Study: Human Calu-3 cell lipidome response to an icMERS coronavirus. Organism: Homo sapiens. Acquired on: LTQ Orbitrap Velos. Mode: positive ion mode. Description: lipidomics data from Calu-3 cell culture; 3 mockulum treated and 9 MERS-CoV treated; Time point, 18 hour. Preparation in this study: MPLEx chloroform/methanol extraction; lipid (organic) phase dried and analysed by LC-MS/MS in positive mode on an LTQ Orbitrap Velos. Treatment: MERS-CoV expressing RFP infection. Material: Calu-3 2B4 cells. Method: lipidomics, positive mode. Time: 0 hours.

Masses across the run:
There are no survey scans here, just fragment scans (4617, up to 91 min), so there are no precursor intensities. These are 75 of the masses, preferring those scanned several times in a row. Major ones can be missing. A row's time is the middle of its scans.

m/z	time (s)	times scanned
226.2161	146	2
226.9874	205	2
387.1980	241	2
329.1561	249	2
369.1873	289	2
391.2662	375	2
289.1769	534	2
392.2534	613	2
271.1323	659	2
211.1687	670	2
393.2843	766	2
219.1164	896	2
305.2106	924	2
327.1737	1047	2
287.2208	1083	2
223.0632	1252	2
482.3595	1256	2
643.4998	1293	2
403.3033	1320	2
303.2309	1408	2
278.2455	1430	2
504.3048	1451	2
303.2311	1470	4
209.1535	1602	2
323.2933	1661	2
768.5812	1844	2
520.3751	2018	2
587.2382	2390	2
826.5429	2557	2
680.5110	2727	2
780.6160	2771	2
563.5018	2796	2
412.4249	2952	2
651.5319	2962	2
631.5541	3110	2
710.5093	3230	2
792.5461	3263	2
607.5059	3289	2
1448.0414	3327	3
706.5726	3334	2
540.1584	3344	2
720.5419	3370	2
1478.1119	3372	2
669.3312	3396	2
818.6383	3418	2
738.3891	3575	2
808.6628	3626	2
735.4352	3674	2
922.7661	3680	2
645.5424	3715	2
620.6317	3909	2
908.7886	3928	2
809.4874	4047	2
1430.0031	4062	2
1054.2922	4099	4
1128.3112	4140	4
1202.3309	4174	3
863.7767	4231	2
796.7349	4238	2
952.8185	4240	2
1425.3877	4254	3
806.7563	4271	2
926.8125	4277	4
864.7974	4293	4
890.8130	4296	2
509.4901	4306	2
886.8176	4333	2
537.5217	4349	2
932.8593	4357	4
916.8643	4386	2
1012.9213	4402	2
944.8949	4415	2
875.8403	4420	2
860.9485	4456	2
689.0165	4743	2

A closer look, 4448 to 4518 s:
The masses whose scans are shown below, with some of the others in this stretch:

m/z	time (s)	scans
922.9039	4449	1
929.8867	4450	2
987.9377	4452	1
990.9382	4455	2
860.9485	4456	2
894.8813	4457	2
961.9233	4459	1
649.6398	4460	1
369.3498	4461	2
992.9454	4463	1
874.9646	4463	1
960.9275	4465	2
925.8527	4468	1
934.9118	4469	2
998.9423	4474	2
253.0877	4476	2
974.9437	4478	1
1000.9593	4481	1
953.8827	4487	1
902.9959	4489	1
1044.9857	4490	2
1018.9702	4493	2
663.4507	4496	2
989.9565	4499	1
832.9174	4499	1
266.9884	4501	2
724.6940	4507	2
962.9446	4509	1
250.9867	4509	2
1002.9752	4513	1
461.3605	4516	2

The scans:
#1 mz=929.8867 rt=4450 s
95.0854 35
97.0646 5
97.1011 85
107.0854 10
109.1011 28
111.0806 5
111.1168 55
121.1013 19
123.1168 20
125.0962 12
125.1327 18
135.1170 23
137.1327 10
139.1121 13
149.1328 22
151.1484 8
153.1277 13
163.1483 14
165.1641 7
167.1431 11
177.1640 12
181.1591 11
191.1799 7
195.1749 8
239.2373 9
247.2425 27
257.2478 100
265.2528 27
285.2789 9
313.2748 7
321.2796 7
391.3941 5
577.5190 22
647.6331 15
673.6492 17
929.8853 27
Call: Likely formula C61H116O5 ([M+H]+, ion C61H117O5+). Estimated probability 0.81.
Peak assignments:
95.0854 = C7H11+
97.0646 = C6H9O+
97.1011 = C7H13+
107.0854 = C8H11+
109.1011 = C8H13+
111.0806 = C7H11O+
111.1168 = C8H15+
121.1013 = C9H13+
123.1168 = C9H15+
125.0962 = C8H13O+
125.1327 = C9H17+
135.1170 = C10H15+
137.1327 = C10H17+
139.1121 = C9H15O+
149.1328 = C11H17+
151.1484 = C11H19+
153.1277 = C10H17O+
163.1483 = C12H19+
165.1641 = C12H21+
167.1431 = C11H19O+
177.1640 = C13H21+
181.1591 = C12H21O+
191.1799 = C14H23+
195.1749 = C13H23O+
239.2373 = C16H31O+
247.2425 = C18H31+
257.2478 = C16H33O2+
265.2528 = C18H33O+
285.2789 = C18H37O2+
313.2748 = C19H37O3+
321.2796 = C21H37O2+
391.3941 = C27H51O+
577.5190 = C37H69O4+
647.6331 = C43H83O3+
673.6492 = C45H85O3+
929.8853 = C61H117O5+ precursor

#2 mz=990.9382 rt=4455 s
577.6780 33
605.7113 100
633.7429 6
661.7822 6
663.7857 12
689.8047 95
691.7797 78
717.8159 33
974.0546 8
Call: Ion formula probably C63H124NO6+. This scan alone may not settle the call.

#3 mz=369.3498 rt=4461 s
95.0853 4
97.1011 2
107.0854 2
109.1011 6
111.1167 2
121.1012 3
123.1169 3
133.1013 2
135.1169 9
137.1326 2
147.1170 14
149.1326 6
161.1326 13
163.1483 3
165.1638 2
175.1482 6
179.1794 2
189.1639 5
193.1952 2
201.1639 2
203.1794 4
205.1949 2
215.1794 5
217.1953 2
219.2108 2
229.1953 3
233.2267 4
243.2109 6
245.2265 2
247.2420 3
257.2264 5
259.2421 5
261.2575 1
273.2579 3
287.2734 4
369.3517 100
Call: Ion formula C27H45+; adduct and structure open. Estimated probability 1.00. Likely class: Steroids and steroid derivatives.
Peak assignments:
95.0853 = C7H11+
97.1011 = C7H13+
107.0854 = C8H11+
109.1011 = C8H13+
111.1167 = C8H15+
121.1012 = C9H13+
123.1169 = C9H15+
133.1013 = C10H13+
135.1169 = C10H15+
137.1326 = C10H17+
147.1170 = C11H15+
149.1326 = C11H17+
161.1326 = C12H17+
163.1483 = C12H19+
165.1638 = C12H21+
175.1482 = C13H19+
179.1794 = C13H23+
189.1639 = C14H21+
193.1952 = C14H25+
201.1639 = C15H21+
203.1794 = C15H23+
205.1949 = C15H25+
215.1794 = C16H23+
217.1953 = C16H25+
219.2108 = C16H27+
229.1953 = C17H25+
233.2267 = C17H29+
243.2109 = C18H27+
245.2265 = C18H29+
247.2420 = C18H31+
257.2264 = C19H29+
259.2421 = C19H31+
261.2575 = C19H33+
273.2579 = C20H33+
287.2734 = C21H35+
369.3517 = C27H45+ precursor

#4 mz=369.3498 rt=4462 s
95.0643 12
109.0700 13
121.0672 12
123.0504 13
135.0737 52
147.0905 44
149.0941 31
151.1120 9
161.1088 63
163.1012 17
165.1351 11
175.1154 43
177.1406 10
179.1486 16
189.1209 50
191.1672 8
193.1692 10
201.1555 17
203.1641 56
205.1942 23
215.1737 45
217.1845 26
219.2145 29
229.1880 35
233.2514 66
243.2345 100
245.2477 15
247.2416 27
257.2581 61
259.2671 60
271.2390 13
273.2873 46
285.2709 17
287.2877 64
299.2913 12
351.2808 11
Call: Ion formula C27H45+; adduct and structure open. This scan alone may not settle the call. Some main peaks are unassigned, so the spectrum may be mixed.

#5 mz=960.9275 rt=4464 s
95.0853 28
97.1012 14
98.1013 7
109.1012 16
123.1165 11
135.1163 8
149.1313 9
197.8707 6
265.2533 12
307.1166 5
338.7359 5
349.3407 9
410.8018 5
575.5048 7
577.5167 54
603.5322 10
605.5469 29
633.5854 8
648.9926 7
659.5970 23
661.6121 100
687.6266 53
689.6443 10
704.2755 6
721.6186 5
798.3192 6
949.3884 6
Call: Likely formula C62H118O5 ([M+NH4]+, ion C62H122NO5+). Estimated probability 0.73.
Peak assignments:
95.0853 = C7H11+
97.1012 = C7H13+
109.1012 = C8H13+
123.1165 = C9H15+
135.1163 = C10H15+
265.2533 = C18H33O+
577.5167 = C37H69O4+
661.6121 = C43H81O4+
689.6443 = C45H85O4+

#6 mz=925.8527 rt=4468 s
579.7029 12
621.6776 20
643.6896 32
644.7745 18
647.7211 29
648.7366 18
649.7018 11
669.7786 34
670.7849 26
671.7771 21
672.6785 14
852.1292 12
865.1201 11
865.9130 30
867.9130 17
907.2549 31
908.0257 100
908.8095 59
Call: Ion formula probably C59H114NaO5+. This ion alone may not settle the call.

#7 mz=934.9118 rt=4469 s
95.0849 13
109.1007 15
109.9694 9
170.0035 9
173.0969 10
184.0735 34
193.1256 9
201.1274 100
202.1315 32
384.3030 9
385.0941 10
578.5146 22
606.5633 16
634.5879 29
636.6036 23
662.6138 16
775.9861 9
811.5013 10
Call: Low-mass fragments fit 109.1007 C8H13+, 95.0849 C7H11+.

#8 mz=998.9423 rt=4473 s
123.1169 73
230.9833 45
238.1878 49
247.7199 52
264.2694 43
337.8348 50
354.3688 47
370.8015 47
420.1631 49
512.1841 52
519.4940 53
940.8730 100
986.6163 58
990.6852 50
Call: Likely formula C65H123NO5 ([M+H]+, ion C65H124NO5+).

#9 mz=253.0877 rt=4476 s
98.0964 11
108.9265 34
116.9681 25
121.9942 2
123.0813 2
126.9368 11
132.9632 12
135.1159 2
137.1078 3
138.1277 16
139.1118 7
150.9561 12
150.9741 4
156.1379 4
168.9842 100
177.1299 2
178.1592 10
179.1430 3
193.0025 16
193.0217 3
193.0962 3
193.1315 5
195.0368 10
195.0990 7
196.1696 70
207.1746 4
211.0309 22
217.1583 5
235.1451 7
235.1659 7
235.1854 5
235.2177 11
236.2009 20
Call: Low-mass fragments fit 139.1118 C9H15O+.

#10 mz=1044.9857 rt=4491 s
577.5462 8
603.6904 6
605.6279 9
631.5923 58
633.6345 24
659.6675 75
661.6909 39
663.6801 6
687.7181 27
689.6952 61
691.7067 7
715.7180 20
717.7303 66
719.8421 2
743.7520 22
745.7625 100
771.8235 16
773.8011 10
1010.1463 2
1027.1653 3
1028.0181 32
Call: Ion formula probably C67H130NO6+.

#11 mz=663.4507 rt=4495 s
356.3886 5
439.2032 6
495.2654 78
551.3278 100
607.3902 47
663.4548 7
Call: [M+H]+ of C42H63O4P; best candidate, uncertain: Tris(2,4-di-tert-butylphenyl)phosphate, CC(C)(C)c1ccc(OP(=O)(Oc2ccc(C(C)(C)C)cc2C(C)(C)C)Oc2ccc(C(C)(C)C)cc2C(C)(C)C)c(C(C)(C)C)c1. Estimated probability 0.54.
Ranked candidates for C42H63O4P [M+H]+:
54% Tris(2,4-di-tert-butylphenyl)phosphate, CC(C)(C)c1ccc(OP(=O)(Oc2ccc(C(C)(C)C)cc2C(C)(C)C)Oc2ccc(C(C)(C)C)cc2C(C)(C)C)c(C(C)(C)C)c1
4% tris(3,5-ditert-butylphenyl) phosphate, CC(C)(C)c1cc(OP(=O)(Oc2cc(C(C)(C)C)cc(C(C)(C)C)c2)Oc2cc(C(C)(C)C)cc(C(C)(C)C)c2)cc(C(C)(C)C)c1
42% not listed
Peak assignments:
439.2032 = C26H32O4P+
495.2654 = C30H40O4P+
551.3278 = C34H48O4P+
607.3902 = C38H56O4P+
663.4548 = C42H64O4P+ precursor

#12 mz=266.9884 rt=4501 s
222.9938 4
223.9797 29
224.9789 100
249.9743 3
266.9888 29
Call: Reads as inorganic or metal-containing ion. Estimated probability 0.80.

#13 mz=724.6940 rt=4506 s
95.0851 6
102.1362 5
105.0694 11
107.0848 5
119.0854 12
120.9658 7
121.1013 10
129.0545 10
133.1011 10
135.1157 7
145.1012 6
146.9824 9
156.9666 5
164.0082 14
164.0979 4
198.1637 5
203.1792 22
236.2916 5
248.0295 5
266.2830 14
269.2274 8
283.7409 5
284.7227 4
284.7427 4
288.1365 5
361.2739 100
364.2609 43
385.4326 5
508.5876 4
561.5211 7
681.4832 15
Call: Ion formula probably C49H90NO2+. This scan alone may not settle the call.

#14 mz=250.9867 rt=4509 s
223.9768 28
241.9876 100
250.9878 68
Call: Reads as inorganic or metal-containing ion. Estimated probability 0.80.

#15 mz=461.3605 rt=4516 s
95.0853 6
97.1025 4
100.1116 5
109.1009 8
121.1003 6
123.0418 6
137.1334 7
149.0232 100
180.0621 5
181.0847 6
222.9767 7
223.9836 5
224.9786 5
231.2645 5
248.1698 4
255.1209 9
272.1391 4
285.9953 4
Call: Likely formula C29H48O4 ([M+H]+, ion C29H49O4+). This scan alone may not settle the call. Estimated probability 0.91.
Ranked candidates for C29H48O4 [M+H]+:
21% 1-O-decyl 2-O-undecyl benzene-1,2-dicarboxylate, CCCCCCCCCCCOC(=O)c1ccccc1C(=O)OCCCCCCCCCC
10% 2-henicosoxycarbonylbenzoic acid, CCCCCCCCCCCCCCCCCCCCCOC(=O)c1ccccc1C(=O)O
69% not listed
Peak assignments:
95.0853 = C7H11+
109.1009 = C8H13+
121.1003 = C9H13+
137.1334 = C10H17+
149.0232 = C8H5O3+

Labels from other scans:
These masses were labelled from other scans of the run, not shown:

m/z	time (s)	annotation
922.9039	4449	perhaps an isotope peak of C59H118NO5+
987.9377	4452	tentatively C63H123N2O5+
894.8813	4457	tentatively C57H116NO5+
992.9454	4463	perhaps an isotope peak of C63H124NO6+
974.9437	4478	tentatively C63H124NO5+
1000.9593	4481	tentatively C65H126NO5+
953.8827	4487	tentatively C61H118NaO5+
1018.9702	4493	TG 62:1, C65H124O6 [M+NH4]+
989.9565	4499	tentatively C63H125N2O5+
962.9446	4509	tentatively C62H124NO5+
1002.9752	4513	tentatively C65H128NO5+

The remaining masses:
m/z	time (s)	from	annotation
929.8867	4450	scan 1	probably C61H116O5 [M+H]+
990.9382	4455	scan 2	tentatively C63H124NO6+
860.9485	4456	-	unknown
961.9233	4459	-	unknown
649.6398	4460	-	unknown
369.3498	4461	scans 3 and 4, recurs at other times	C27H45+ (perhaps background, or a peak's tail)
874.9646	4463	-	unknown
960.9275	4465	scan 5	probably C62H118O5 [M+NH4]+
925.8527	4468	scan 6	tentatively C59H114NaO5+
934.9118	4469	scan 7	unknown
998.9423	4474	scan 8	probably C65H123NO5 [M+H]+
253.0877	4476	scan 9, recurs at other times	unknown (perhaps background, or a peak's tail)
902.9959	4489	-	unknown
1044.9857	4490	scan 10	tentatively C67H130NO6+
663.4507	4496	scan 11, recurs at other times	tentatively Tris(2,4-di-tert-butylphenyl)phosphate, C42H63O4P [M+H]+, usually a lab contaminant (perhaps background, or a peak's tail)
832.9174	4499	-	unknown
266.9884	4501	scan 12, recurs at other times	probably an inorganic or metal-containing ion (perhaps background, or a peak's tail)
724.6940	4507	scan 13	tentatively C49H90NO2+
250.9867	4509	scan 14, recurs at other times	probably an inorganic or metal-containing ion (perhaps background, or a peak's tail)
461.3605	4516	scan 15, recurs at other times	probably C29H48O4 [M+H]+ (perhaps background, or a peak's tail)